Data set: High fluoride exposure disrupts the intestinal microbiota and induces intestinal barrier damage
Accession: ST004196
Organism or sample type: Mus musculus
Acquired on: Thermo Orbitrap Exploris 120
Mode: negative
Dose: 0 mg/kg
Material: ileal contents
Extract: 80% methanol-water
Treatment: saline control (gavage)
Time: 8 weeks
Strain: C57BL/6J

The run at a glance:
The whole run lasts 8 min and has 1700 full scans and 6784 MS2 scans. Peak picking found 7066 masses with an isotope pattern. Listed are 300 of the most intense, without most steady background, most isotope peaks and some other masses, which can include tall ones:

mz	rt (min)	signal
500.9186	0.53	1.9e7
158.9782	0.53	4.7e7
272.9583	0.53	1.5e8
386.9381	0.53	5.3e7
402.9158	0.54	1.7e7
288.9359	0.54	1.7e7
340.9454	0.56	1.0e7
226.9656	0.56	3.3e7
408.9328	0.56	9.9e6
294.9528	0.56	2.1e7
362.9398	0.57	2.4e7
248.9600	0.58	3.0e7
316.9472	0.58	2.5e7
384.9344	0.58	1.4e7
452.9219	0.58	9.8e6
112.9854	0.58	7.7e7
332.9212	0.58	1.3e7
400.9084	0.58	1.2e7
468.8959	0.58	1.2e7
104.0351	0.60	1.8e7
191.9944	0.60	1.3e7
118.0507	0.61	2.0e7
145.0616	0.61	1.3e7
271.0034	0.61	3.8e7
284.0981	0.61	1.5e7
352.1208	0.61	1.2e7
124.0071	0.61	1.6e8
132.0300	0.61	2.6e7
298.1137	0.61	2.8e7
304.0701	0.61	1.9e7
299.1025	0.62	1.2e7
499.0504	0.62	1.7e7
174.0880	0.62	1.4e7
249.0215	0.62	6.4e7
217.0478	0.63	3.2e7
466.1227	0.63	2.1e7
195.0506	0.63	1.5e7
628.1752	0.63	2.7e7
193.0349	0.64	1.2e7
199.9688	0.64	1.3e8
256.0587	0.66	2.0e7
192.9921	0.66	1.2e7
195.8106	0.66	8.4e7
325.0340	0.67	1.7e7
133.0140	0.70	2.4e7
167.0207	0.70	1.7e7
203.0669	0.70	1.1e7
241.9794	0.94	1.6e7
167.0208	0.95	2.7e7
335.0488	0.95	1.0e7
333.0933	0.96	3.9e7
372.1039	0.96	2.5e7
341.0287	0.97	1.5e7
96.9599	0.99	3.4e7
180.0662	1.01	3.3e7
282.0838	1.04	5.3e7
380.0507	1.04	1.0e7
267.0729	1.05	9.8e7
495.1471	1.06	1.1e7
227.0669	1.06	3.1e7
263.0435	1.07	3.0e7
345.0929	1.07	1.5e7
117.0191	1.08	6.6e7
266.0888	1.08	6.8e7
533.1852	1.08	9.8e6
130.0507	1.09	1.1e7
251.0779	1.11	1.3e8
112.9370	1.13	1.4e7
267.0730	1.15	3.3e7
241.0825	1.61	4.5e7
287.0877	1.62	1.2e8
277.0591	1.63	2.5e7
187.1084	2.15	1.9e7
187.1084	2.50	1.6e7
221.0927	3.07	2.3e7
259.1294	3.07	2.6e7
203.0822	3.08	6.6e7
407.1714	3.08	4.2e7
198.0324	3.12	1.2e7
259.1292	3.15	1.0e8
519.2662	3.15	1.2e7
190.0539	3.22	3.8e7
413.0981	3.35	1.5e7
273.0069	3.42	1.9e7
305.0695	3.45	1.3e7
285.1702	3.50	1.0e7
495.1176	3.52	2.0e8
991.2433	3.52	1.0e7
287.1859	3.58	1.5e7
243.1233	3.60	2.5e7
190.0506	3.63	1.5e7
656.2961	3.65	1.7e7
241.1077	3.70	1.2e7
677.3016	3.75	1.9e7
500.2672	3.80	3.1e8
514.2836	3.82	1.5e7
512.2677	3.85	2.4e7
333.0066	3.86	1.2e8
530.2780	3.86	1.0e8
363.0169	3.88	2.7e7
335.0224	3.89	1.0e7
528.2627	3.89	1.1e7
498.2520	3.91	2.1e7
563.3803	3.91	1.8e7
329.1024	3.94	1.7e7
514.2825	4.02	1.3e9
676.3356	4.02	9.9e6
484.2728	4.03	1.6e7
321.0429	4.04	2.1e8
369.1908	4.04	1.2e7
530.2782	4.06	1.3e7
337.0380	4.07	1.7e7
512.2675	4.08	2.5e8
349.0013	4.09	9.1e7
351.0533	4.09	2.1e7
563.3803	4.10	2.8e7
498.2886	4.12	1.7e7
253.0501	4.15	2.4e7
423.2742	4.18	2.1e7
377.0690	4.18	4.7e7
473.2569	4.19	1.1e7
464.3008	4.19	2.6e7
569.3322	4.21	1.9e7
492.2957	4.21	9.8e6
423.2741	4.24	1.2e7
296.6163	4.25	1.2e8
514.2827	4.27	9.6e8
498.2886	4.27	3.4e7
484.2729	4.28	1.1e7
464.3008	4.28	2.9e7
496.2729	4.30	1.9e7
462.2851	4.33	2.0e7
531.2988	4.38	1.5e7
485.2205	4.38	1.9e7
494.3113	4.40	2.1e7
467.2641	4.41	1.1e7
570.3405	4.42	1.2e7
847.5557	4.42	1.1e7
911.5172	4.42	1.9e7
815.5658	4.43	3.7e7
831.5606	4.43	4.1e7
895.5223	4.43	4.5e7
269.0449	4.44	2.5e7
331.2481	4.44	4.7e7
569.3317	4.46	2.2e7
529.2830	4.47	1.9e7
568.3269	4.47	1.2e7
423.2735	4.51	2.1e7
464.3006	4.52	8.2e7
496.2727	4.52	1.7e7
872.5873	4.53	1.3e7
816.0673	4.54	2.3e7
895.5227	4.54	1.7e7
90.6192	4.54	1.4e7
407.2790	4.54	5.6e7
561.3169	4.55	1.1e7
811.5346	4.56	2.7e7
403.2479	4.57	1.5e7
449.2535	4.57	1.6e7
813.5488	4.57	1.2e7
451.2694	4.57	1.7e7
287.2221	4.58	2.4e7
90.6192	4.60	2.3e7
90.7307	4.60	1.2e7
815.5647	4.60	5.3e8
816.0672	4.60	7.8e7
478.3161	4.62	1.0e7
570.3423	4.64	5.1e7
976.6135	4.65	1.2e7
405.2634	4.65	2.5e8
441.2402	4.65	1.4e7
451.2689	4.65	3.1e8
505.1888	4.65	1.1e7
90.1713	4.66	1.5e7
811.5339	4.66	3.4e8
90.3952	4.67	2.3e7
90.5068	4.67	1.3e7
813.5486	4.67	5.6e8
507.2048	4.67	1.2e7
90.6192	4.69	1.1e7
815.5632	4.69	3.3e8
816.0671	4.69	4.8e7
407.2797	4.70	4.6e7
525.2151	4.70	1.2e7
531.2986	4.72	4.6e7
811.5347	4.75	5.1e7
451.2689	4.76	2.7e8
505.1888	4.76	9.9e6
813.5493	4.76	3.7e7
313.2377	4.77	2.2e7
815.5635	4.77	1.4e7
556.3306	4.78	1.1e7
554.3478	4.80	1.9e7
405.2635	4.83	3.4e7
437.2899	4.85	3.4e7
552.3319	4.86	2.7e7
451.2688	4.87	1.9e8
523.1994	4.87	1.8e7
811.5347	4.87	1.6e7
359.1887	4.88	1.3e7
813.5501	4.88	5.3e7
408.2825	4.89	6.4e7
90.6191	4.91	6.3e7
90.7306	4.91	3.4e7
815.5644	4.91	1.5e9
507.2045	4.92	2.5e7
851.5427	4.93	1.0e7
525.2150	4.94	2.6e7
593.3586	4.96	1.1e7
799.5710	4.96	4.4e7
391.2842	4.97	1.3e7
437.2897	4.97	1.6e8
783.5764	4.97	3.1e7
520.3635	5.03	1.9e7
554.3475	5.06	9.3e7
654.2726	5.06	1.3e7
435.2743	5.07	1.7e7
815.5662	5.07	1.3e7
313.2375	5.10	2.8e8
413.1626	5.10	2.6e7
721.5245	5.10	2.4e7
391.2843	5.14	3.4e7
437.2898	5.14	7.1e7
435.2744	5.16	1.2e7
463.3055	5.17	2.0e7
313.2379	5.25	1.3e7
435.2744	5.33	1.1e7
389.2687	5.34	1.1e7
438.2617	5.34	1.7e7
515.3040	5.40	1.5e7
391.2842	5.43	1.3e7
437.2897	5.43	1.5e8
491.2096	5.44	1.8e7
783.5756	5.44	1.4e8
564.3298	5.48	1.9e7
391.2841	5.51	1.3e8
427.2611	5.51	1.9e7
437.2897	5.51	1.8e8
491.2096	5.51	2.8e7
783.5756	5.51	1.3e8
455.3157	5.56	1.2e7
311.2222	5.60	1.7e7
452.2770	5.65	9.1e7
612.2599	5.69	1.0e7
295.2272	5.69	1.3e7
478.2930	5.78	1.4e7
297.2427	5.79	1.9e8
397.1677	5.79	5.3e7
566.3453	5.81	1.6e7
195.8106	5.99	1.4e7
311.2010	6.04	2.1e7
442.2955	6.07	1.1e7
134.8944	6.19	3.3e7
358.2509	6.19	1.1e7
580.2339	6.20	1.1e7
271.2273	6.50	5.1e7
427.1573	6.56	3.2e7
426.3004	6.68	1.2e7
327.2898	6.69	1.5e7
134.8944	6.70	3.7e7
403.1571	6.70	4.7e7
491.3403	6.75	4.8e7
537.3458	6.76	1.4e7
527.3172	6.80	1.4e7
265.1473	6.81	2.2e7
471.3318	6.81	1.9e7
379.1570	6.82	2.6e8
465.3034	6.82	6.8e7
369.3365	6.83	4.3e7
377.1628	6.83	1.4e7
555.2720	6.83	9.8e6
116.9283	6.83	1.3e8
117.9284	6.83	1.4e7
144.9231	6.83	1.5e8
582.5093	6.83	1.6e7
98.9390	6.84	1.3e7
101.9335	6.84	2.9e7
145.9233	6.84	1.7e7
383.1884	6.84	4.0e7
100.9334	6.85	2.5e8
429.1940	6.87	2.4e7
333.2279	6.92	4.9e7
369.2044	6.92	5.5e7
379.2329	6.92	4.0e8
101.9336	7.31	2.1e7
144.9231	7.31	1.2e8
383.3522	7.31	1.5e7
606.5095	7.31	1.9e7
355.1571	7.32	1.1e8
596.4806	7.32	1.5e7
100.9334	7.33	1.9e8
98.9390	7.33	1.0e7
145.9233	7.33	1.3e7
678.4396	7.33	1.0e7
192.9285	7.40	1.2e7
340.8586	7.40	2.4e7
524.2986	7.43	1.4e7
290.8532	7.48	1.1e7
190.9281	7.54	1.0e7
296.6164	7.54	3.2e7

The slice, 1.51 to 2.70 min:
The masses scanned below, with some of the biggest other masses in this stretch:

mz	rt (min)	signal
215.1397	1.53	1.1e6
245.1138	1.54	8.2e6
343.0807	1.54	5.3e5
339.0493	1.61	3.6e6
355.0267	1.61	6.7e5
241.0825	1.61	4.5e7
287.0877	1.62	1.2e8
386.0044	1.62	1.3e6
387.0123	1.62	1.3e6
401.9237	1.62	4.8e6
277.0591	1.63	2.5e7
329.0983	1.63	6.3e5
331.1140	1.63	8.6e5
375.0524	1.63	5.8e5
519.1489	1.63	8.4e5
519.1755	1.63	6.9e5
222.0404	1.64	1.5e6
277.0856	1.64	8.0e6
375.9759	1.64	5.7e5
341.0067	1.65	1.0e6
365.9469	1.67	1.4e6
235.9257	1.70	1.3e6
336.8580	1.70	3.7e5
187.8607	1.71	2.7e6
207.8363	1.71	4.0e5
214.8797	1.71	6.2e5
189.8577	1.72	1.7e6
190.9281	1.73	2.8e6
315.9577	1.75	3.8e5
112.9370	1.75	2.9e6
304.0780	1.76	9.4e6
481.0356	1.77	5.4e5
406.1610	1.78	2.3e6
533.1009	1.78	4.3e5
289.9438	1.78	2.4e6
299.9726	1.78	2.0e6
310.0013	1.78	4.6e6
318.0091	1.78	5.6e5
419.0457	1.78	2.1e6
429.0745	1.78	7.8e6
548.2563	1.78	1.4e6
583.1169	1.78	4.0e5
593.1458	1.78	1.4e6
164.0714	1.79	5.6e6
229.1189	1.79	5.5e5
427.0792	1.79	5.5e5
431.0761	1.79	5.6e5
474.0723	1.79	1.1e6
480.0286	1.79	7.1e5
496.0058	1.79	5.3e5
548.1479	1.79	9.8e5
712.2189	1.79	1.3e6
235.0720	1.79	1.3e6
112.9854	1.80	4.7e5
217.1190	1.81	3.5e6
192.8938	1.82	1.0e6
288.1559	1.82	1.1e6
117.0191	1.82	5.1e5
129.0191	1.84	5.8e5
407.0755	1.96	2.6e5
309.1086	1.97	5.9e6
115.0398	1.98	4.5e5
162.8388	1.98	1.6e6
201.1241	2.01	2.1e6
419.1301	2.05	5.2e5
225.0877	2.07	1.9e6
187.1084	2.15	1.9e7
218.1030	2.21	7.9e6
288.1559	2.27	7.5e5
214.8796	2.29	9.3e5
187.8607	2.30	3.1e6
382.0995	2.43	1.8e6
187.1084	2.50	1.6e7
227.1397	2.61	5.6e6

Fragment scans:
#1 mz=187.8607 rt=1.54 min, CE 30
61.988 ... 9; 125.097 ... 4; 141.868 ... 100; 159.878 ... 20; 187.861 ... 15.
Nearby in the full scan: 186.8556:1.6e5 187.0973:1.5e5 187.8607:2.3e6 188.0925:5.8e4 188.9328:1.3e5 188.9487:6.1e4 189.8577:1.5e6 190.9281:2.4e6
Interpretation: Reads as inorganic or metal-containing ion.

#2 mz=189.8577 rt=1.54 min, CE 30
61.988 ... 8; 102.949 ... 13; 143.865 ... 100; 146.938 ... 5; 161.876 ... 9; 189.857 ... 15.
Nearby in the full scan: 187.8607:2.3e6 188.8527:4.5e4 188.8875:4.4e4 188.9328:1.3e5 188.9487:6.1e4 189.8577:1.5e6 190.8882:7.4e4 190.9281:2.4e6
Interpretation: Reads as inorganic or metal-containing ion. This scan alone may not settle the call.

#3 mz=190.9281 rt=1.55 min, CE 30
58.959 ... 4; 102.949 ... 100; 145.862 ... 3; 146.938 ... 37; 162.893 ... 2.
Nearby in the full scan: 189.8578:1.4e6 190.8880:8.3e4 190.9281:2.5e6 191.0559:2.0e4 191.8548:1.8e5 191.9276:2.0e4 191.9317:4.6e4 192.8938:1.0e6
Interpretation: Reads as inorganic or metal-containing ion.

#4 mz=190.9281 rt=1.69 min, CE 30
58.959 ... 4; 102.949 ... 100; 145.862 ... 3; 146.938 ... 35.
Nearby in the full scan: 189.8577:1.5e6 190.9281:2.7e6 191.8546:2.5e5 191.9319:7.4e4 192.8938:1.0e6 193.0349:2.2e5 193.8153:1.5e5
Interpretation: Reads as inorganic or metal-containing ion.

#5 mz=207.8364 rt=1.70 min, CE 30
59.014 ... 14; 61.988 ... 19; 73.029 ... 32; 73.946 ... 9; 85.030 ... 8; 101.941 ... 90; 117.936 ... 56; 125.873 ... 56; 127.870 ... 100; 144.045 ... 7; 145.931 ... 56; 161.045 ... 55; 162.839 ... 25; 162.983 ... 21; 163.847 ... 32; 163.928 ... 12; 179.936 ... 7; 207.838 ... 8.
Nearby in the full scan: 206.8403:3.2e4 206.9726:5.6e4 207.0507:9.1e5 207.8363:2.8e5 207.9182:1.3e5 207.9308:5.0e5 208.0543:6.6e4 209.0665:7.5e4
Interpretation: Reads as inorganic or metal-containing ion. The spectrum may be mixed.

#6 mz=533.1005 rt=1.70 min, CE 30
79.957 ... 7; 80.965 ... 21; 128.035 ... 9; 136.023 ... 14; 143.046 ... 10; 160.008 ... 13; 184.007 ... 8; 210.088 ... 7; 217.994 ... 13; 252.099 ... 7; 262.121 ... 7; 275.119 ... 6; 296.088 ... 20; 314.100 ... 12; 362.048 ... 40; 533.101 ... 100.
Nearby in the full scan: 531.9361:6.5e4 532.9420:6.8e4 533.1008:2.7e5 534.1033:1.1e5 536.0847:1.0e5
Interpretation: Not annotated.

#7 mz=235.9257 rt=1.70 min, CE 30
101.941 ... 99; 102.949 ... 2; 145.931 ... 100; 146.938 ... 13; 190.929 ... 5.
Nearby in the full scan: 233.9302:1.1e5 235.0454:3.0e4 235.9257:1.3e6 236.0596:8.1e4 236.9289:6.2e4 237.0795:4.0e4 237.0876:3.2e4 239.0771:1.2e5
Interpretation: Reads as inorganic or metal-containing ion.

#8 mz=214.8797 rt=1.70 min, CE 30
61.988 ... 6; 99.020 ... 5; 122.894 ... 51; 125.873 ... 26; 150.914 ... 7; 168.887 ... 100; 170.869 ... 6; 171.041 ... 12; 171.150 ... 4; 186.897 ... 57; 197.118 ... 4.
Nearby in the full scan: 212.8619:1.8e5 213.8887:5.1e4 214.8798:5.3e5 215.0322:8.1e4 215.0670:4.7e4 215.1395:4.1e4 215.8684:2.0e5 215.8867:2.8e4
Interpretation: Reads as inorganic or metal-containing ion.

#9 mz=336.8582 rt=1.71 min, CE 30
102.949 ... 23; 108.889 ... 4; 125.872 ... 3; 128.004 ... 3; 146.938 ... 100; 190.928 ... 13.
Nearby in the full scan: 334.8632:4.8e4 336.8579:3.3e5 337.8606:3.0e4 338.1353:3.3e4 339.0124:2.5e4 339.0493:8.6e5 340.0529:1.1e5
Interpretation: Reads as inorganic or metal-containing ion.

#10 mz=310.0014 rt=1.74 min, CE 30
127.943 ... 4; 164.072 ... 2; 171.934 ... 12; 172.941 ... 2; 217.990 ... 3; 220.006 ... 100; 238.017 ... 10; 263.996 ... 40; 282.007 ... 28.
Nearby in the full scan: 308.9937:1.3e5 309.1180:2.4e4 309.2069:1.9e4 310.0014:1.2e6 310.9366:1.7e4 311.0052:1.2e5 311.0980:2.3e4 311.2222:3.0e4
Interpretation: Neutral losses: CO to 282.007, CH2O2 to 263.996.

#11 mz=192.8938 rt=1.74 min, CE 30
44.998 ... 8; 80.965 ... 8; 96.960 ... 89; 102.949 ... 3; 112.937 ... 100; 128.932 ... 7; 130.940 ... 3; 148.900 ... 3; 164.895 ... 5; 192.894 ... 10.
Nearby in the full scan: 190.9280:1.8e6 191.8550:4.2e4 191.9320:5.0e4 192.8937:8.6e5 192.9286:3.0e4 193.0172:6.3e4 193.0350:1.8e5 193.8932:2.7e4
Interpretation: Reads as inorganic or metal-containing ion.

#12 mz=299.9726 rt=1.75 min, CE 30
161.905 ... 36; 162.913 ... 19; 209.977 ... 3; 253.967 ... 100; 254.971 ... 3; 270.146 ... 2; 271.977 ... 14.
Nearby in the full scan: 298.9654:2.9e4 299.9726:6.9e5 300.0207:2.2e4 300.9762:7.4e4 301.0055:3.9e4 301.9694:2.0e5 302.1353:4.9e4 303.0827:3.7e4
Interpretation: Reads as inorganic or metal-containing ion.

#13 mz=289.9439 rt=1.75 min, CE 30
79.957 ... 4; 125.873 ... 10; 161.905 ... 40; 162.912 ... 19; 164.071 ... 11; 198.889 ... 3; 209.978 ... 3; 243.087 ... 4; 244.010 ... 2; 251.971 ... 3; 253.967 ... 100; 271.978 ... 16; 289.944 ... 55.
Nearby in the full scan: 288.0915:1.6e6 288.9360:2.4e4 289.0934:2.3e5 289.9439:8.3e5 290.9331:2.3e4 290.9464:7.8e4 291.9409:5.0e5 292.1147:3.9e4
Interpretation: Reads as inorganic or metal-containing ion.

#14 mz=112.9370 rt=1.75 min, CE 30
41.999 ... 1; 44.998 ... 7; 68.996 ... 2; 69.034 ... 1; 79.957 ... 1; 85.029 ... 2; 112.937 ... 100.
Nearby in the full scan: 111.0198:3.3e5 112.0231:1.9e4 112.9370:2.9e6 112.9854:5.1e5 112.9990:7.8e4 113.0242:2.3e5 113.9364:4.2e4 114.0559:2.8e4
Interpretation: Unassigned.

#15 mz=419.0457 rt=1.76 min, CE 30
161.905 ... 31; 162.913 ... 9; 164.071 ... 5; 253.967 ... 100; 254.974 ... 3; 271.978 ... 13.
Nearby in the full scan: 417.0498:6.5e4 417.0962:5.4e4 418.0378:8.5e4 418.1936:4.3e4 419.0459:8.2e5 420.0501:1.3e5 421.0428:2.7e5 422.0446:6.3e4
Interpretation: Reads as inorganic or metal-containing ion.

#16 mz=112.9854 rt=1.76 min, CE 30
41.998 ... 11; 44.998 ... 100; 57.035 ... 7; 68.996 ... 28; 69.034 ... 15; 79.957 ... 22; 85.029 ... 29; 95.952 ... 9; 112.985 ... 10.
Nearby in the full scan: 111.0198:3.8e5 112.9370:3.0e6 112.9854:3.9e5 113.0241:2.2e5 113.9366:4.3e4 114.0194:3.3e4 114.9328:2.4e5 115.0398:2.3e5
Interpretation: Ion C2F3O2-, likely [M-H]- of C2HF3O2; structure open. The spectrum may be mixed.

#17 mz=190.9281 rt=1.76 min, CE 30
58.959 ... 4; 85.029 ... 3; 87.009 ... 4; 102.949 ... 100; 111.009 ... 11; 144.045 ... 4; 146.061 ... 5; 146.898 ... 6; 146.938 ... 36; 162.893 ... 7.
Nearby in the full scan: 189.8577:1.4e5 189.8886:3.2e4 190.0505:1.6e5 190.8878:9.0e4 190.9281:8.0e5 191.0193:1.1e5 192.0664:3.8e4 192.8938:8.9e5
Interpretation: Reads as inorganic or metal-containing ion.

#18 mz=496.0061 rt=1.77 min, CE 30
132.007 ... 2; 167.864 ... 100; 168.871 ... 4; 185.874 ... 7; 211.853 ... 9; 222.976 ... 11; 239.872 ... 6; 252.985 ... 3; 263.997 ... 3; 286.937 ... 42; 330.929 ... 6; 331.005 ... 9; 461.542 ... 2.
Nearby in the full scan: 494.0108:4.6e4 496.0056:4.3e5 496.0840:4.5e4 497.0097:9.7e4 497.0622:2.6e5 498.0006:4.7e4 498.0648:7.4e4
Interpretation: Reads as inorganic or metal-containing ion.

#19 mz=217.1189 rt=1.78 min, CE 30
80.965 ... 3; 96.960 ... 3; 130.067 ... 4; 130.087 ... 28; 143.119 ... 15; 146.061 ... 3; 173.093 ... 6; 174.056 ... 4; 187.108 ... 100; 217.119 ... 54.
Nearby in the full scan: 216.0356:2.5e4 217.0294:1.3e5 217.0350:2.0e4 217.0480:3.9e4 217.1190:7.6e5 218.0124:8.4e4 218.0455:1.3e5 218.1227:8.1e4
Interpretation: Likely Serylleucine, CC(C)CC(NC(=O)C(N)CO)C(=O)O or a close isomer (C9H18N2O4, [M-H]-). Class: Carboxylic acids and derivatives.
Ranked candidates for C9H18N2O4 [M-H]-: 0.38 Serylleucine, CC(C)CC(NC(=O)C(N)CO)C(=O)O | 0.12 Ser-Ile, CCC(C)C(NC(=O)C(N)CO)C(=O)O | 0.50 something else
Peak formulas, by exact mass: 130.087 C6H12NO2- loss of C3H5NO2 | 143.119 C7H15N2O- loss of C2H2O3 | 173.093 C7H13N2O3- loss of C2H4O | 187.108 C8H15N2O3- loss of CH2O | 217.119 C9H17N2O4- (precursor)

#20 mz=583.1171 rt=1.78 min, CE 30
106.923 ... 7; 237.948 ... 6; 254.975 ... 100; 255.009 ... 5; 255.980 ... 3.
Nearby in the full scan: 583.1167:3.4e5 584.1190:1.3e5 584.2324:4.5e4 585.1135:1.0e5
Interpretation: Reads as inorganic or metal-containing ion.

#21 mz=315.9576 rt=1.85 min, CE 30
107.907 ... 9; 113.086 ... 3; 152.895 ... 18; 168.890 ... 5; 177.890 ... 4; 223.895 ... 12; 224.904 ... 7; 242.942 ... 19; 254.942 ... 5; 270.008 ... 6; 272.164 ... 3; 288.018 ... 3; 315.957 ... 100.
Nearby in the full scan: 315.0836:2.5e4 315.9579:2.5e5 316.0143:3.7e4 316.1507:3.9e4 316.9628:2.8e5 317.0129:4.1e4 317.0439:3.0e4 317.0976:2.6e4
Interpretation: Reads as inorganic or metal-containing ion.

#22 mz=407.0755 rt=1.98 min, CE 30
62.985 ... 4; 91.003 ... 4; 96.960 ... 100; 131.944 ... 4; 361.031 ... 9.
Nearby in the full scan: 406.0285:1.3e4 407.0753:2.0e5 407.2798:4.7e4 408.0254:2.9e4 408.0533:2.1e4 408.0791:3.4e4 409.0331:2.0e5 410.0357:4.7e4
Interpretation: Reads as inorganic or metal-containing ion.

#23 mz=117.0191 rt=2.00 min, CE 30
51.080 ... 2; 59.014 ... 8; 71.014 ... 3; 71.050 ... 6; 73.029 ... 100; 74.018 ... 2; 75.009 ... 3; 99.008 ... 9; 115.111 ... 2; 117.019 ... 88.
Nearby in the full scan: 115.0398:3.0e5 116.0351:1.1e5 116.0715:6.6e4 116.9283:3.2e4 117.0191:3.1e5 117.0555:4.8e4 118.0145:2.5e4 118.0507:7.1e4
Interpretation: The ion is C4H5O4-.
Peak formulas, by exact mass: 59.014 C2H3O2- loss of C2H2O2 | 73.029 C3H5O2- loss of CO2 | 99.008 C4H3O3- loss of H2O | 117.019 C4H5O4- (precursor)

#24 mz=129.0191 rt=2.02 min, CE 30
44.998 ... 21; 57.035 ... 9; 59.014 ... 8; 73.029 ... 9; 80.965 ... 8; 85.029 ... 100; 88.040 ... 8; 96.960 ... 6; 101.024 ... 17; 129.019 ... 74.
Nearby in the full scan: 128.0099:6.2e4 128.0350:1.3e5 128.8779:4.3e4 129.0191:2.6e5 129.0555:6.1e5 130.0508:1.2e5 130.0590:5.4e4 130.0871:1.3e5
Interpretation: The ion is C5H5O4-. May be an in-source fragment.
Peak formulas, by exact mass: 44.998 CHO2- loss of C4H4O2 | 57.035 C3H5O- loss of C2O3 | 59.014 C2H3O2- loss of C3H2O2 | 73.029 C3H5O2- loss of C2O2 | 85.029 C4H5O2- loss of CO2 | 101.024 C4H5O3- loss of CO | 129.019 C5H5O4- (precursor)

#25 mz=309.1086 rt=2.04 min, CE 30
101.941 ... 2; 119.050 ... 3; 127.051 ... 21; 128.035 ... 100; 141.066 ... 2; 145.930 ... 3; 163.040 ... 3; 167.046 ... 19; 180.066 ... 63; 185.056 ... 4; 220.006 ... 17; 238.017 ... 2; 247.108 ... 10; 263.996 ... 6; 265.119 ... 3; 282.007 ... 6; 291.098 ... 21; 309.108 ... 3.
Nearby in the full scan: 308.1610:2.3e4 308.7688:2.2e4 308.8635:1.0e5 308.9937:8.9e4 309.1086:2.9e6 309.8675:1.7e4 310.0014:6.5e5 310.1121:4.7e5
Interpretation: Level 2: Glutamyltyrosine | C14H18N2O6 | [M-H]- | NC(CCC(O)=NC(Cc1ccc(O)cc1)C(=O)O)C(=O)O. Class: Organic acids and derivatives > Carboxylic acids and derivatives.
Peak formulas, by exact mass: 119.050 C8H7O- | 127.051 C5H7N2O2- | 128.035 C5H6NO3- | 141.066 C6H9N2O2- | 163.040 C9H7O3- from *C(Cc1ccc(O)cc1)C(=O)O | 167.046 C7H7N2O3- | 180.066 C9H10NO3- | 185.056 C7H9N2O4- | 247.108 C13H15N2O3- loss of CH2O3 | 265.119 C13H17N2O4- loss of CO2 | 291.098 C14H15N2O5- loss of H2O | 309.108 C14H17N2O6- (precursor)

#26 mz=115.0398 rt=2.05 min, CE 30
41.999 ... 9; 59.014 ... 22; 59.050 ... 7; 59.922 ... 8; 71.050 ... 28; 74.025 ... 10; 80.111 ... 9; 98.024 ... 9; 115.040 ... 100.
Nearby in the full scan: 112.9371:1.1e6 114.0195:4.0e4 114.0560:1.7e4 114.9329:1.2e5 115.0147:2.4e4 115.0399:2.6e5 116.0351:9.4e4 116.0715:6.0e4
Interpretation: Ion C5H7O3-, likely [M-H]- of C5H8O3; structure open. Class: Fatty Acyls.
Ranked candidates for C5H8O3 [M-H]-: 0.55 5-oxopentanoate, O=CCCCC(=O)O | 0.04 Levulinic acid, CC(=O)CCC(=O)O | 0.41 something else
Peak formulas, by exact mass: 59.014 C2H3O2- loss of C3H4O | 59.050 C3H7O- loss of C2O2 | 71.050 C4H7O- loss of CO2 | 115.040 C5H7O3- (precursor)

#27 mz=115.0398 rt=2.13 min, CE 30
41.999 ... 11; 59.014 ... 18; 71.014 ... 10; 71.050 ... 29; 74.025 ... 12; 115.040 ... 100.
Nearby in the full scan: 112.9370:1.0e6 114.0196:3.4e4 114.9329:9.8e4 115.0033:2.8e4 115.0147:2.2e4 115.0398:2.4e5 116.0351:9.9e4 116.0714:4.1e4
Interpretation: Ion C5H7O3-, likely [M-H]- of C5H8O3; structure open.
Ranked candidates for C5H8O3 [M-H]-: 0.34 5-oxopentanoate, O=CCCCC(=O)O | 0.66 something else
Peak formulas, by exact mass: 59.014 C2H3O2- loss of C3H4O | 71.014 C3H3O2- loss of C2H4O | 71.050 C4H7O- loss of CO2 | 115.040 C5H7O3- (precursor)

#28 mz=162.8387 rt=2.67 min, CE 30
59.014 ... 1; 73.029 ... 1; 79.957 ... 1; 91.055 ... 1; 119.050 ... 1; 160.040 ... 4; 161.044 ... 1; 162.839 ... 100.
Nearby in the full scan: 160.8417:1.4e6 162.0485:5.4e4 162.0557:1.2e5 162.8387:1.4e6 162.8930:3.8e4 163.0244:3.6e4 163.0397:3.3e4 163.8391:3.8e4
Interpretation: Not annotated.

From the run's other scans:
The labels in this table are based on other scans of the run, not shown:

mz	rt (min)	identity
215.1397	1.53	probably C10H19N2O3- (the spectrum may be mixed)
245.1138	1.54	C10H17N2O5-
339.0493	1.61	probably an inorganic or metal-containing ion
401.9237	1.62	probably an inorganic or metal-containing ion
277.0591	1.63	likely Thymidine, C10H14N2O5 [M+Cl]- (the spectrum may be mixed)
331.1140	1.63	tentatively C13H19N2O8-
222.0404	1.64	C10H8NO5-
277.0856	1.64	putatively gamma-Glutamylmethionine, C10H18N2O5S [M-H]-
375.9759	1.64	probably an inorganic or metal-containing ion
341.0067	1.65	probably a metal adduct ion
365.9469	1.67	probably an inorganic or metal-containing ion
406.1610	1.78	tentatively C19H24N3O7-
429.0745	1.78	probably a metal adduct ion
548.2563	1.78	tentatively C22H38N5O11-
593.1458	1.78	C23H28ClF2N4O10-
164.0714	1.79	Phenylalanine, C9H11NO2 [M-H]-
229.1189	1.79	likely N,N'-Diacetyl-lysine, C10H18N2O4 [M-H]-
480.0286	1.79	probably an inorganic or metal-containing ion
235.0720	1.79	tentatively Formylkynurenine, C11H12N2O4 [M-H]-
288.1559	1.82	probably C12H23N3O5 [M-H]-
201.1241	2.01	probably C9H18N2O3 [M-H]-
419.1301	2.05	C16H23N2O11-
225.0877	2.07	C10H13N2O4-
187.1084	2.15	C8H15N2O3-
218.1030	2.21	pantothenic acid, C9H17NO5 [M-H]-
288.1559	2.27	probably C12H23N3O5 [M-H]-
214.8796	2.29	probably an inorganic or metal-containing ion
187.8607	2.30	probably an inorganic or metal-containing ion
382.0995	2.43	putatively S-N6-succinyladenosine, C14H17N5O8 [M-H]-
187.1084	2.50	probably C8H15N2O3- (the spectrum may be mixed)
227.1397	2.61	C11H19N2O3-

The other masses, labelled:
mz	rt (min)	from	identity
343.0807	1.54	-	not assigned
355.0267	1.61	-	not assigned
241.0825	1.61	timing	probably [M-H]- of the molecule that gives 277.0591 (likely Thymidine)
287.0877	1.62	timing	probably [M+HCOO]- of the molecule that gives 277.0591 (likely Thymidine)
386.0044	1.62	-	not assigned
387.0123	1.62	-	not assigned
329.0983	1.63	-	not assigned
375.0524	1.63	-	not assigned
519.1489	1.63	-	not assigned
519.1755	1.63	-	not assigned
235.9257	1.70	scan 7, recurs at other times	probably an inorganic or metal-containing ion (perhaps background, or a peak's tail)
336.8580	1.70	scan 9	probably an inorganic or metal-containing ion
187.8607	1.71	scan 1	probably an inorganic or metal-containing ion
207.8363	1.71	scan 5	probably an inorganic or metal-containing ion
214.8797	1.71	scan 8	probably an inorganic or metal-containing ion
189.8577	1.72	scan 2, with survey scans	probably an isotope peak of 187.8607
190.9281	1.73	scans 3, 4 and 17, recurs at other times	probably an inorganic or metal-containing ion (perhaps background, or a peak's tail)
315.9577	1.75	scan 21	probably an inorganic or metal-containing ion
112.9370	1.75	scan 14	not assigned
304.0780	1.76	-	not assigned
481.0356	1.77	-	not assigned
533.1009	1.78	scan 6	not assigned
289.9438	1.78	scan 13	probably an inorganic or metal-containing ion
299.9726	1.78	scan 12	probably an inorganic or metal-containing ion
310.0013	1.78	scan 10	not assigned
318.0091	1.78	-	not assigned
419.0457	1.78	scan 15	probably an inorganic or metal-containing ion
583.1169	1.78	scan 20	probably an inorganic or metal-containing ion
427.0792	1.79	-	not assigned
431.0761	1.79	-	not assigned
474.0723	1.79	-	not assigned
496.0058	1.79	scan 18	probably an inorganic or metal-containing ion
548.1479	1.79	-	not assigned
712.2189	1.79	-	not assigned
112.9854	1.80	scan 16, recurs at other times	probably C2HF3O2 [M-H]- (the spectrum may be mixed) (perhaps background, or a peak's tail)
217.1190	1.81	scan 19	likely Serylleucine or an isomer, C9H18N2O4 [M-H]-
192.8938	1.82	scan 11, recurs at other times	probably an inorganic or metal-containing ion (perhaps background, or a peak's tail)
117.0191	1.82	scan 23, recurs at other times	C4H5O4- (perhaps background, or a peak's tail)
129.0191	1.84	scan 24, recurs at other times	C5H5O4- (perhaps background, or a peak's tail)
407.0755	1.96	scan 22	probably an inorganic or metal-containing ion
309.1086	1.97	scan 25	putatively Glutamyltyrosine, C14H18N2O6 [M-H]-
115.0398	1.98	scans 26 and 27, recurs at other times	probably C5H8O3 [M-H]- (perhaps background, or a peak's tail)
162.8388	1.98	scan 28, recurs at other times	not assigned (perhaps background, or a peak's tail)

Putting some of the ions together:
- At 1.63 min, 3 masses probably come from one molecule, likely Thymidine (C10H14N2O5): 277.0591 [M+Cl]-, 241.0825 [M-H]- and 287.0877 [M+HCOO]-.